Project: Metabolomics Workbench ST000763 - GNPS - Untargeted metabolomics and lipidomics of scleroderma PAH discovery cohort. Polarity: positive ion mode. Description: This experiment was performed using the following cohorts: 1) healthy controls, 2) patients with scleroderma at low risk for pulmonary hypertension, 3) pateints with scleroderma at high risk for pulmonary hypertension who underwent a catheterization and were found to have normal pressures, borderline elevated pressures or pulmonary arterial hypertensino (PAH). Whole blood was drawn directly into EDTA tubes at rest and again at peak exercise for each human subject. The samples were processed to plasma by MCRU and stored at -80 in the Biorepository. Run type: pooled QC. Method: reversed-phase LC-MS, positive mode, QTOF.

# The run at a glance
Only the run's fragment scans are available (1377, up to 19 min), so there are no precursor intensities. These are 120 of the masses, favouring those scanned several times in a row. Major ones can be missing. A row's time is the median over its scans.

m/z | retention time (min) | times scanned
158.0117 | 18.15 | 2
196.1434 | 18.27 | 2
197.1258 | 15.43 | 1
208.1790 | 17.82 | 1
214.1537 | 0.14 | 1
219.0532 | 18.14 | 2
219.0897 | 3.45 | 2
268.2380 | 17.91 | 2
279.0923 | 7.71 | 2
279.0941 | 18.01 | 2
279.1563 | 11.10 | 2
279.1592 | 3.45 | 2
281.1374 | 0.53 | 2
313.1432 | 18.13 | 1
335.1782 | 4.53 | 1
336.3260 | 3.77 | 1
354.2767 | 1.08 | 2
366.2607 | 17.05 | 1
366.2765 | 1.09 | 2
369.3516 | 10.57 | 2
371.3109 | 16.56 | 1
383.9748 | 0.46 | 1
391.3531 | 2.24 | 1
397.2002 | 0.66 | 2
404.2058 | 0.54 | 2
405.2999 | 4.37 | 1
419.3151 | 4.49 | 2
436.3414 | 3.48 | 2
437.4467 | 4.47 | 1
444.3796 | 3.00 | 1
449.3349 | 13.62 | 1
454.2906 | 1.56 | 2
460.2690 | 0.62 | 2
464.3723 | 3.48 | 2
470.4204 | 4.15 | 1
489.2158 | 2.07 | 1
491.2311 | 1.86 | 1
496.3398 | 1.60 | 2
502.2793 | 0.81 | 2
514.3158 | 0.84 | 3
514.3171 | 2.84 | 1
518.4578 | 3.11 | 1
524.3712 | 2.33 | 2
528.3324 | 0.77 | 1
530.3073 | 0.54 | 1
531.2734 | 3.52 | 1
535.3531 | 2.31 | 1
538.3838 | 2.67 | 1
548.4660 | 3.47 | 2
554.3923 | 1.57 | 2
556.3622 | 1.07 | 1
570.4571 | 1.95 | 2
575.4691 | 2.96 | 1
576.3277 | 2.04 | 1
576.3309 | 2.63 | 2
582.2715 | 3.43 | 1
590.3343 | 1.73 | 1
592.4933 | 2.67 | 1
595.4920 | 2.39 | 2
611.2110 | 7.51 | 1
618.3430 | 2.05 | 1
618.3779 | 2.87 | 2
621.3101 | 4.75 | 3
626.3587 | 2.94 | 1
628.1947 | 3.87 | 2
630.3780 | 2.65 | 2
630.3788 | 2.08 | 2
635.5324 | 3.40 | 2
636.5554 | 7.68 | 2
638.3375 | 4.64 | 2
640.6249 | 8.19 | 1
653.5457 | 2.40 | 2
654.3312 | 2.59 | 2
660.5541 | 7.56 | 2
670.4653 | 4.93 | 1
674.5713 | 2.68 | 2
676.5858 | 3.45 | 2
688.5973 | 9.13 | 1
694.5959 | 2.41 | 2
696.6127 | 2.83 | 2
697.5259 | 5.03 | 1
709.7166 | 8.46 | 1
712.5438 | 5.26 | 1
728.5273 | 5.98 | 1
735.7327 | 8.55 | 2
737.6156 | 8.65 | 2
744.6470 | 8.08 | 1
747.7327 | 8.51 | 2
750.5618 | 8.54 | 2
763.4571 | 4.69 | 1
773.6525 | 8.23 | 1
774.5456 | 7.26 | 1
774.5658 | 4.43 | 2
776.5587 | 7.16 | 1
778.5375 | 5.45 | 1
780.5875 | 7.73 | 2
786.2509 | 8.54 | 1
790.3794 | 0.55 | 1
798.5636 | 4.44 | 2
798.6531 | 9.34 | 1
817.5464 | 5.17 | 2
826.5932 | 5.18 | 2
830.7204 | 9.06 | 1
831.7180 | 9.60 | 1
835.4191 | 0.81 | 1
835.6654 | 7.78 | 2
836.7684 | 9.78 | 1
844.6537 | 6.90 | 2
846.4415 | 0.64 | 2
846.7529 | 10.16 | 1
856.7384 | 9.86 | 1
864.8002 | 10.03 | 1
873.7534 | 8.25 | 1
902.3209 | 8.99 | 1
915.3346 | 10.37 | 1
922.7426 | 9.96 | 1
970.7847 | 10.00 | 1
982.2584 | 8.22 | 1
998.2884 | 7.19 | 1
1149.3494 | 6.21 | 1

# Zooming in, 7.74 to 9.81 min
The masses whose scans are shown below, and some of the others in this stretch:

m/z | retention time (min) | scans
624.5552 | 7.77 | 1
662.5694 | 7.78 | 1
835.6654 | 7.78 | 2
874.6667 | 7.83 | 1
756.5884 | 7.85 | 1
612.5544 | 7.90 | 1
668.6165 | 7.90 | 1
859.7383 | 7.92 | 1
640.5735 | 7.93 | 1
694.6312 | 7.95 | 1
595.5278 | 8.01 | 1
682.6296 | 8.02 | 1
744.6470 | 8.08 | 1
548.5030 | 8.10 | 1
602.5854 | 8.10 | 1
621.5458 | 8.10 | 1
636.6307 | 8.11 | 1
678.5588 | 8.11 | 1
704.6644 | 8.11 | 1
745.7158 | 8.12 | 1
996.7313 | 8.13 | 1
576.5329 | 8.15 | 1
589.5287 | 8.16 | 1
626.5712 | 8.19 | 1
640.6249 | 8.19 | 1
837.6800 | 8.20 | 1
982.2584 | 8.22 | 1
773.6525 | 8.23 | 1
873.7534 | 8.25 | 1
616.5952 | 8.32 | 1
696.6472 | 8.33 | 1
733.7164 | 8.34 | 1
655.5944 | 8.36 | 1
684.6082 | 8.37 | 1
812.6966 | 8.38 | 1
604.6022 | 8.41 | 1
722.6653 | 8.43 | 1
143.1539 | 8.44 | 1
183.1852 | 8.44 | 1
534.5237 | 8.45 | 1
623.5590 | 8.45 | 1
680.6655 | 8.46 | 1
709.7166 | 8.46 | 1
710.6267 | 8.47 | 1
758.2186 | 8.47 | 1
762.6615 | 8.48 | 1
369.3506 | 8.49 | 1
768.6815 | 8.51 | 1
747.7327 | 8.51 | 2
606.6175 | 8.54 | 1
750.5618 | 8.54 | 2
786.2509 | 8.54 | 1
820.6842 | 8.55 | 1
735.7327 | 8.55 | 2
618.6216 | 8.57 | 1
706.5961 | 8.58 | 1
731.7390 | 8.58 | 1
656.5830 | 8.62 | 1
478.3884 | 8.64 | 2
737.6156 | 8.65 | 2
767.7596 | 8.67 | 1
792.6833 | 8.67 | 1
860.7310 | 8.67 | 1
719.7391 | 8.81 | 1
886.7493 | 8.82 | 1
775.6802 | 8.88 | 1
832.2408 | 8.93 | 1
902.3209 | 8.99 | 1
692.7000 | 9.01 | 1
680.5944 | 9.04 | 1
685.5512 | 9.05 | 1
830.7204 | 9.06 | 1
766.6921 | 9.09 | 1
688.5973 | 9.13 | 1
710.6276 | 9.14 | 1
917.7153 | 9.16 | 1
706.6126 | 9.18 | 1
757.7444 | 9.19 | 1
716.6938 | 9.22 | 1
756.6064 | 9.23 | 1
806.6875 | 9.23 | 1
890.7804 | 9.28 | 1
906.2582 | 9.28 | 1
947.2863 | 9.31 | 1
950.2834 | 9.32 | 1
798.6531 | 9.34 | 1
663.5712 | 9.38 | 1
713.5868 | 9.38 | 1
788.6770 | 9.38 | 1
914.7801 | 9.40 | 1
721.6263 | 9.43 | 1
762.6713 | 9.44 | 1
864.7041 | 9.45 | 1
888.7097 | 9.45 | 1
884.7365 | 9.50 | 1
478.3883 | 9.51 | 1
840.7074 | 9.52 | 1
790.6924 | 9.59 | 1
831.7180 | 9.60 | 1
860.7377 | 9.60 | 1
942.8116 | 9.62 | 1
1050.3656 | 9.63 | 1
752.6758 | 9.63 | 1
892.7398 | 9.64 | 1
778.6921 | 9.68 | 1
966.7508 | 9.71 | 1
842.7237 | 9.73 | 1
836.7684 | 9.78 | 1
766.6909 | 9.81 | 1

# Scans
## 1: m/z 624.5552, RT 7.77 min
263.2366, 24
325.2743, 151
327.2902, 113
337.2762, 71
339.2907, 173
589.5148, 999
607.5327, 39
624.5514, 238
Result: Ion formula C38H74NO5+; adduct and structure open.

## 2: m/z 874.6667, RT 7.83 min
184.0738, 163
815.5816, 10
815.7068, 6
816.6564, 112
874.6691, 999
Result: Best ion formula, uncertain: C52H93NO7P+.
Annotated peaks:
874.6691 C52H93NO7P+ precursor
184.0738 C5H15NO4P+

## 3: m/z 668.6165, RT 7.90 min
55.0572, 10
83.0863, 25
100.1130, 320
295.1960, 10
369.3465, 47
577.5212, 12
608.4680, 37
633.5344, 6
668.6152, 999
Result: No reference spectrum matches. Formula candidates: C41H82NO5+ 0.67. Low-mass fragments fit 100.1130 C6H14N+, 83.0863 C6H11+.

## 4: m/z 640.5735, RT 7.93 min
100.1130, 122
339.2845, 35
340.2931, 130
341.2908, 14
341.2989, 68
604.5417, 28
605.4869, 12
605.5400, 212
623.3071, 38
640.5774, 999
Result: Best ion formula, uncertain: C39H76NO5+. The selected precursor is its M+2 isotope peak.

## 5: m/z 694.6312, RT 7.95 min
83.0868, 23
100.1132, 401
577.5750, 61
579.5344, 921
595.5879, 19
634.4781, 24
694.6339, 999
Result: Best ion formula, uncertain: C43H84NO5+.
Annotated peaks:
694.6339 C43H84NO5+ precursor
579.5344 C37H71O4+
100.1132 C6H14N+

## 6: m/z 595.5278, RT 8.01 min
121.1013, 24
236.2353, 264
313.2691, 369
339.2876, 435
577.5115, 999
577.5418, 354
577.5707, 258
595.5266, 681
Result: Ion formula C37H71O5+; adduct and structure open.

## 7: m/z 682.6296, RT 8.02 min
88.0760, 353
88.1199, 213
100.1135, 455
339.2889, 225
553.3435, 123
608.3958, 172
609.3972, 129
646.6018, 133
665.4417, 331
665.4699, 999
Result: Best ion formula, uncertain: C42H84NO5+. This scan alone may not settle the call.

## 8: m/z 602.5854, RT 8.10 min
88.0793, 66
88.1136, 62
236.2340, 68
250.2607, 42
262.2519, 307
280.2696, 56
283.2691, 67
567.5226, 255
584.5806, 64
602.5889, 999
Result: Ion formula C40H76NO2+; adduct and structure open. This scan alone may not settle the call.

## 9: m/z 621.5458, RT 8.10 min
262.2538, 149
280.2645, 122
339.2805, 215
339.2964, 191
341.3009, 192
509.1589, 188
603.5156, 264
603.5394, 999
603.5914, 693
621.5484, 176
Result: Best ion formula, uncertain: C39H73O5+. Another ion of the same compound would help confirm this.

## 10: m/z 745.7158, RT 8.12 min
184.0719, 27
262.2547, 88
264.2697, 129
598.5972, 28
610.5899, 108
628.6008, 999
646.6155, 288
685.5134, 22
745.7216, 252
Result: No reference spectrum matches. Formula candidates: C48H93N2O3+ 0.60. Top candidate: [M+H]+ of C48H92N2O3. Assuming C48H93N2O3+: assigned product ions: 646.6155 C42H80NO3+, 628.6008 C42H78NO2+, 264.2697 C18H34N+, 262.2547 C18H32N+.

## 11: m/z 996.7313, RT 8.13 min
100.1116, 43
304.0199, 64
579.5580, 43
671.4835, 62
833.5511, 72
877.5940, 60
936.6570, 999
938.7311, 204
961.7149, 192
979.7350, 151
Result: Likely the lipid Hex2Cer 42:1;O2 (C54H103NO13, [M+Na]+). Another ion of the same compound would help confirm this.
Annotated peaks:
979.7350 C54H102NNaO12+•
100.1116 C6H14N+

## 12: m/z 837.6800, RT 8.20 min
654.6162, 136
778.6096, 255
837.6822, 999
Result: Likely the lipid SM 42:1;O2 (C47H95N2O6P, [M+Na]+).
Annotated peaks:
837.6822 C47H95N2NaO6P+ precursor
778.6096 C44H86NNaO6P+

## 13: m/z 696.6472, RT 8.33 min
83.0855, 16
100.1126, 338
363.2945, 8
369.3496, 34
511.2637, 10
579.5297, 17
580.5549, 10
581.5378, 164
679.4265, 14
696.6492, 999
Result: Best ion formula, uncertain: C43H86NO5+.
Annotated peaks:
696.6492 C43H86NO5+ precursor
100.1126 C6H14N+
83.0855 C6H11+

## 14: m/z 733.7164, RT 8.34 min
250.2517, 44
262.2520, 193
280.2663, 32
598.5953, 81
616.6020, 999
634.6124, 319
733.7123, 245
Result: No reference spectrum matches. Formula candidates: C47H93N2O3+ 0.60. Top candidate: [M+H]+ of C47H92N2O3. Assuming C47H93N2O3+: fragment formulas: 634.6124 C41H80NO3+, 616.6020 C41H78NO2+, 262.2520 C18H32N+.

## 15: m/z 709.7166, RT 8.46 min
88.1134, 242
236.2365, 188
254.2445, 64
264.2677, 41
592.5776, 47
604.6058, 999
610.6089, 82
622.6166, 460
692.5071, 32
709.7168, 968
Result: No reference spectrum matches. Formula candidates: C45H93N2O3+ 0.17.

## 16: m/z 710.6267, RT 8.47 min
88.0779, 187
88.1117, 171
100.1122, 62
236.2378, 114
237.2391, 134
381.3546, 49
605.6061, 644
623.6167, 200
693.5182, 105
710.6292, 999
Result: Best ion formula, uncertain: C47H84NOS+.
Annotated peaks:
710.6292 C47H84NOS+ precursor
381.3546 C25H49S+
236.2378 C16H30N+
100.1122 C6H14N+
88.1117 C5H14N+

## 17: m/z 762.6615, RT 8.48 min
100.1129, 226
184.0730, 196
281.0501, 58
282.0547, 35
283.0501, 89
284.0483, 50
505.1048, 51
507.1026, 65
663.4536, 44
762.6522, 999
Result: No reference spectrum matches. Formula: undetermined. Low-mass fragments fit 100.1129 C6H14N+.

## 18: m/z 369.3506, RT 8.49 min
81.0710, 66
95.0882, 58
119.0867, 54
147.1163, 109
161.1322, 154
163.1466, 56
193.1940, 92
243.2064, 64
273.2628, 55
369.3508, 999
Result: Ion formula C27H45+; adduct and structure open. Possibly formed in the source.

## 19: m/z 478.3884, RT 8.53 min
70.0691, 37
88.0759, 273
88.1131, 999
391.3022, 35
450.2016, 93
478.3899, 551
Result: Best ion formula, uncertain: C29H52NO4+.
Annotated peaks:
478.3899 C29H52NO4+ precursor
88.1131 C5H14N+
88.0759 C4H10NO+

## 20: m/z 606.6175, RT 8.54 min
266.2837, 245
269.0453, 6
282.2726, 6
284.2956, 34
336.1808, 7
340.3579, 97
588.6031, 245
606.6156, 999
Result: Ion formula C40H80NO2+; adduct and structure open. Class: Sphingolipids.
Annotated peaks:
606.6156 C40H80NO2+ precursor
340.3579 C22H46NO+
284.2956 C18H38NO+
266.2837 C18H36N+
Ranked candidates for C40H79NO2 [M+H]+:
N-[(E,2S,3R)-3-hydroxyoctadec-4-en-2-yl]docosanamide, CCCCCCCCCCCCCC=CC(O)C(C)NC(=O)CCCCCCCCCCCCCCCCCCCCC, p=0.43
CCCCCCCCCCCCCC=CC(O)CCNC(=O)CCCCCCCCCCCCCCCCCCCCC (in silico), p=0.03
CCCCCCCCCCCCCC=CCC(CO)NC(=O)CCCCCCCCCCCCCCCCCCCCC (in silico), p=0.03
something else, p=0.51

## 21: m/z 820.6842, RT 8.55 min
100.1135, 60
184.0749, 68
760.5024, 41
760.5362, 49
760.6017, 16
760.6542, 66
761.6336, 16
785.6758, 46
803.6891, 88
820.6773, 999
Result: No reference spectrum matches. Formula: undetermined.

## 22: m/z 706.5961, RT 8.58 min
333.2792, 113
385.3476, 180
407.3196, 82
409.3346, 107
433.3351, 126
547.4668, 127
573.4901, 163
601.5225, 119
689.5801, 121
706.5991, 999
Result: Best ion formula, uncertain: C43H80NO6+. This scan alone may not settle the call.

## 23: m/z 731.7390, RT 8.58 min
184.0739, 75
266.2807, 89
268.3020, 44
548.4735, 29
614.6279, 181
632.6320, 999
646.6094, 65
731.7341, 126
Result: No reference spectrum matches. Formula candidates: C48H95N2O2+ 0.40.

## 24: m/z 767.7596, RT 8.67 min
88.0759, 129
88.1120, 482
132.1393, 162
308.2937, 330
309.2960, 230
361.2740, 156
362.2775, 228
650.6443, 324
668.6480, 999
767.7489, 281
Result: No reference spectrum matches. Formula: undetermined. Low-mass fragments fit 132.1393 C7H18NO+, 88.1120 C5H14N+, 88.0759 C4H10NO+.

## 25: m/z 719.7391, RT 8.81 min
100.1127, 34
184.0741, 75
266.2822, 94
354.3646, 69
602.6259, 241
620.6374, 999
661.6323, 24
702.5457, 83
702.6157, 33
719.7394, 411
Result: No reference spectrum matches. Formula candidates: C47H95N2O2+ 0.41.

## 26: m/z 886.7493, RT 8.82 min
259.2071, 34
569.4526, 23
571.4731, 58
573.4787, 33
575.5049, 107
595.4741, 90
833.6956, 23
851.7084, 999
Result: Ion formula C55H100NO7+; adduct and structure open. This scan alone may not settle the call.

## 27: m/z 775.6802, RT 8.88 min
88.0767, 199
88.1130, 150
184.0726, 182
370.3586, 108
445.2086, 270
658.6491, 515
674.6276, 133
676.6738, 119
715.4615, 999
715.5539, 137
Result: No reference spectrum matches. Formula: undetermined. Low-mass fragments fit 88.1130 C5H14N+, 88.0767 C4H10NO+.

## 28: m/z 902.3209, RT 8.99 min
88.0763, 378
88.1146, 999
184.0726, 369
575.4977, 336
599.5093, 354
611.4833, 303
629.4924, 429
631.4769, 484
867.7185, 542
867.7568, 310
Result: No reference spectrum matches. Formula: undetermined. Low-mass fragments fit 88.0763 C4H10NO+.

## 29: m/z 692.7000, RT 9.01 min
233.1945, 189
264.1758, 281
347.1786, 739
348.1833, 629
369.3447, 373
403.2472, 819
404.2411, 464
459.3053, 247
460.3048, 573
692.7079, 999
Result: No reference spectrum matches. Formula: undetermined.

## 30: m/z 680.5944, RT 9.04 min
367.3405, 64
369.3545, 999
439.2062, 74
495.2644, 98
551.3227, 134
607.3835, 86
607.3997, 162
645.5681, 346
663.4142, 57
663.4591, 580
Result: Ion formula C45H78NO3+; adduct and structure open. This scan alone may not settle the call.

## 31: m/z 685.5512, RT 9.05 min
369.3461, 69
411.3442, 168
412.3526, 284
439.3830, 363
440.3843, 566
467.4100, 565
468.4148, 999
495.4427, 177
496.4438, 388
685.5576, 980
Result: Ion formula C45H74NaO3+; adduct and structure open. Another ion of the same compound would help confirm this. Much of the strong signal is not assigned to this ion.

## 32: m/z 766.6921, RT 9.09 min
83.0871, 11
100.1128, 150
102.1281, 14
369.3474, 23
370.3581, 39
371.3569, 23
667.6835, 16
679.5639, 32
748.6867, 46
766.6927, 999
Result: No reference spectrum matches. Formula: undetermined. Low-mass fragments fit 102.1281 C6H16N+, 100.1128 C6H14N+.

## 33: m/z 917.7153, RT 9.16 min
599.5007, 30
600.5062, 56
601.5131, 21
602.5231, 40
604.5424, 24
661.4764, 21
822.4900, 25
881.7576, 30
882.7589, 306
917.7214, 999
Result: Ion formula C57H98NaO7+; adduct and structure open. Another ion of the same compound would help confirm this.

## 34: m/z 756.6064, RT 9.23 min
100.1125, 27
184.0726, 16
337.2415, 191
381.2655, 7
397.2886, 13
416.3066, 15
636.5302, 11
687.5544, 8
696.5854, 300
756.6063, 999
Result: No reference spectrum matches. Formula: undetermined. Neutral losses: C2H4O2 to 696.5854. Low-mass fragments fit 100.1125 C6H14N+.

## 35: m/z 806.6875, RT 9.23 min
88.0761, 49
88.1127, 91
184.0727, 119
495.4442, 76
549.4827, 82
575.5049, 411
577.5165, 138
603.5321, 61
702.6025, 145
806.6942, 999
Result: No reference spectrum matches. Formula: undetermined. Low-mass fragments fit 88.1127 C5H14N+, 88.0761 C4H10NO+.

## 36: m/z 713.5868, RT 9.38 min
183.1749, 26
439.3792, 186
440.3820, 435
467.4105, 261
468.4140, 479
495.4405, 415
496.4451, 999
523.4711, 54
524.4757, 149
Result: Best ion formula, uncertain: C47H78NaO3+. Another ion of the same compound would help confirm this. Much of the strong signal is not assigned to this ion.

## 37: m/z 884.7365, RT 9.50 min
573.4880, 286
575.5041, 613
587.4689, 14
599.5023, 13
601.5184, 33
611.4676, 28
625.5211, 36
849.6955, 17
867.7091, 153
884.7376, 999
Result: Best ion formula, uncertain: C55H98NO7+.
Annotated peaks:
884.7376 C55H98NO7+ precursor
867.7091 C55H95O7+
625.5211 C41H69O4+
611.4676 C39H63O5+
601.5184 C39H69O4+
575.5041 C37H67O4+
573.4880 C37H65O4+

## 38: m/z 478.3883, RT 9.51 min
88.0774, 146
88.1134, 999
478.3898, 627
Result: Best ion formula, uncertain: C29H52NO4+. This scan alone may not settle the call.

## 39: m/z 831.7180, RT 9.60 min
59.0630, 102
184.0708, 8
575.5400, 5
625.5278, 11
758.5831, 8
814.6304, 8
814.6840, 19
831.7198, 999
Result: Best ion formula, uncertain: C51H95N2O6+. Another ion of the same compound would help confirm this.

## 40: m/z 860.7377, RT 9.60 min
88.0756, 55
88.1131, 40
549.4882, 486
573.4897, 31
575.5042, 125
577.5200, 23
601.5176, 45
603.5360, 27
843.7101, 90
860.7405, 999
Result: Best ion formula, uncertain: C53H98NO7+.
Annotated peaks:
860.7405 C53H98NO7+ precursor
843.7101 C53H95O7+
603.5360 C39H71O4+
601.5176 C39H69O4+
577.5200 C37H69O4+
575.5042 C37H67O4+
573.4897 C37H65O4+
549.4882 C35H65O4+

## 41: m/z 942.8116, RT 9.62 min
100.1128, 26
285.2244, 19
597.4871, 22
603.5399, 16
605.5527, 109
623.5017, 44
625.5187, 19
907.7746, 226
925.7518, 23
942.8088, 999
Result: Best ion formula, uncertain: C59H108NO7+.
Annotated peaks:
942.8088 C59H108NO7+ precursor
907.7746 C59H103O6+
625.5187 C41H69O4+
605.5527 C39H73O4+
597.4871 C39H65O4+

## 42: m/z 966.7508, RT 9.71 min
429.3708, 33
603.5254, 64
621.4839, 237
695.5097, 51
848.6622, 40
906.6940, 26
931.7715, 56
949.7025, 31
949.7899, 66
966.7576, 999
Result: Ion formula C63H100NO6+; adduct and structure open.

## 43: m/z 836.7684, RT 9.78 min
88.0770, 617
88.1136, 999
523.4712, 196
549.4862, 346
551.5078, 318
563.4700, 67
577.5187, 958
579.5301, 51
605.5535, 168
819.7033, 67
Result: Best ion formula, uncertain: C52H102NO6+. This scan alone may not settle the call.

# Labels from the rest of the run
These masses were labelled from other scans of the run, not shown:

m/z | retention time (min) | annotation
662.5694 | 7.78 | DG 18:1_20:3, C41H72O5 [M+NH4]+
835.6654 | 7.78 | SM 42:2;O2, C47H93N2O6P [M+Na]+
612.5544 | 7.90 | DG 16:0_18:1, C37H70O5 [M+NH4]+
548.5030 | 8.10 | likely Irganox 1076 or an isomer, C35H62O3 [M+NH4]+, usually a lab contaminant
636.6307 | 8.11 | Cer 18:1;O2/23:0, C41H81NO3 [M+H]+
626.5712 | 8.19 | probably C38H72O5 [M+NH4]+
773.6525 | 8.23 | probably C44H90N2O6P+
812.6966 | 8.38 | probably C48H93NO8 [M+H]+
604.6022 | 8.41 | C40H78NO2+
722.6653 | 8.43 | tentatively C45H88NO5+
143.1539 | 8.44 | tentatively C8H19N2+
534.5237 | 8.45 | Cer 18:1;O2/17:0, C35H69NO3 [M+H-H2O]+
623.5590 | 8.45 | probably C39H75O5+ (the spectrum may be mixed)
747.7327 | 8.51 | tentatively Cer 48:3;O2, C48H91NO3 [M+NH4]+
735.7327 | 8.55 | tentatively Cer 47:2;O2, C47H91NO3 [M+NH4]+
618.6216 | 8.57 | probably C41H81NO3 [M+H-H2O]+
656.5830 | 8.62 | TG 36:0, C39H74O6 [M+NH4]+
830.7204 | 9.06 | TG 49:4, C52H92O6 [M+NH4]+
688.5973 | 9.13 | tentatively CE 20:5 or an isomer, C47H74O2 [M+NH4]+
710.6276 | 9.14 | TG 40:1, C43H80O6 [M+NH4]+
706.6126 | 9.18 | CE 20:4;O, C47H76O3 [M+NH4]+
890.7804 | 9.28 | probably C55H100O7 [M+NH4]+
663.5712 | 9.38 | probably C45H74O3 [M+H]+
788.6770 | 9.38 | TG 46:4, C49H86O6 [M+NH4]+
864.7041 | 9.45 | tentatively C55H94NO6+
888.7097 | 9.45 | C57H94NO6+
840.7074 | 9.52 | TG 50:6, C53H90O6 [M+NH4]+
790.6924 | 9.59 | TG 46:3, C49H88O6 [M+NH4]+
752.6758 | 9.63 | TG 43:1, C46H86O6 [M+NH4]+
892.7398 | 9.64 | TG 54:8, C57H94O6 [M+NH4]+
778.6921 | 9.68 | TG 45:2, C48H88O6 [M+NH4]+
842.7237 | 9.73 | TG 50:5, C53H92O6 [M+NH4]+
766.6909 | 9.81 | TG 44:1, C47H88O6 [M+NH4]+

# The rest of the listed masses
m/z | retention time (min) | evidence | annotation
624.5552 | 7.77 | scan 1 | probably C38H74NO5+
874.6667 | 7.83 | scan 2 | tentatively C52H93NO7P+
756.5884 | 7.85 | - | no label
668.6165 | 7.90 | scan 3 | no label
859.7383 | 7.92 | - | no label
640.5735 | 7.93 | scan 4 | perhaps an isotope peak of C39H76NO5+
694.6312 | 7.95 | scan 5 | tentatively C43H84NO5+
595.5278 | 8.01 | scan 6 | probably C37H71O5+
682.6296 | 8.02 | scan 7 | tentatively C42H84NO5+
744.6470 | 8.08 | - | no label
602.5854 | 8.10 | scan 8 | probably C40H76NO2+
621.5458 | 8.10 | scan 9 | tentatively C39H73O5+
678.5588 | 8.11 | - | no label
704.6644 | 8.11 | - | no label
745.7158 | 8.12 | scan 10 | no label
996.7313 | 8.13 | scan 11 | likely Hex2Cer 42:1;O2, C54H103NO13 [M+Na]+
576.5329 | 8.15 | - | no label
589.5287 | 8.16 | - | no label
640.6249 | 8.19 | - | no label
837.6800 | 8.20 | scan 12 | likely SM 42:1;O2, C47H95N2O6P [M+Na]+
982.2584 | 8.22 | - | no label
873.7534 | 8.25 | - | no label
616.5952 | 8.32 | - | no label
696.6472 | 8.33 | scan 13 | tentatively C43H86NO5+
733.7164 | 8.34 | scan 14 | no label
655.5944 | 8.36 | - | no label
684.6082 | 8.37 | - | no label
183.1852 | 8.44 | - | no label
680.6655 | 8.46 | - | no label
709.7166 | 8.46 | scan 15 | no label
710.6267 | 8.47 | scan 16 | tentatively C47H84NOS+
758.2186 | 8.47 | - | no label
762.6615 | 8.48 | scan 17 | no label
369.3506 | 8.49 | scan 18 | probably C27H45+
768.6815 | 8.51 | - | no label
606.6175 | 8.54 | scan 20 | C40H80NO2+
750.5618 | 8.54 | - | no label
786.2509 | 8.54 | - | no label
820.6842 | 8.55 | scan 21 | no label
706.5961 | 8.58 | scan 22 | tentatively C43H80NO6+
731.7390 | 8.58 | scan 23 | no label
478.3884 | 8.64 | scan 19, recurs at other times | tentatively C29H52NO4+ (perhaps background, or a peak's tail)
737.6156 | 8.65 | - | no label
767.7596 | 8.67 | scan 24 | no label
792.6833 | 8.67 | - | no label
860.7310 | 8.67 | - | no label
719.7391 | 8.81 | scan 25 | no label
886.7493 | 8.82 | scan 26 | probably C55H100NO7+
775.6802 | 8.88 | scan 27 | no label
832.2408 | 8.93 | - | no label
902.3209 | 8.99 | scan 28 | no label
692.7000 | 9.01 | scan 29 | no label
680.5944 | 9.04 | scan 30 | probably C45H78NO3+
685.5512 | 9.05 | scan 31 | probably C45H74NaO3+ (the spectrum may be mixed)
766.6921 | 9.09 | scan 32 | no label
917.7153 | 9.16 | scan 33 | probably C57H98NaO7+
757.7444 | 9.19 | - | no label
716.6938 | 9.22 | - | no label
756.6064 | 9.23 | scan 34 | no label
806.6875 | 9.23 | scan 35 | no label
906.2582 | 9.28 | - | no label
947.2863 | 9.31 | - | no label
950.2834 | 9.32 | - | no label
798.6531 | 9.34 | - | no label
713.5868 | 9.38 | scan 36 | tentatively C47H78NaO3+ (the spectrum may be mixed)
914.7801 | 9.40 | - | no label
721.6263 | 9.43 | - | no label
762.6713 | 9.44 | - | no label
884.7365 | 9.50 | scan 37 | tentatively C55H98NO7+
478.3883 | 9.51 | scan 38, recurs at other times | tentatively C29H52NO4+ (perhaps background, or a peak's tail)
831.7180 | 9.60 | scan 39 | tentatively C51H95N2O6+
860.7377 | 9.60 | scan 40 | tentatively C53H98NO7+
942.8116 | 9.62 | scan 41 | tentatively C59H108NO7+
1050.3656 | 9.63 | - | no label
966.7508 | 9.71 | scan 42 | probably C63H100NO6+
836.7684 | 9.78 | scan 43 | tentatively C52H102NO6+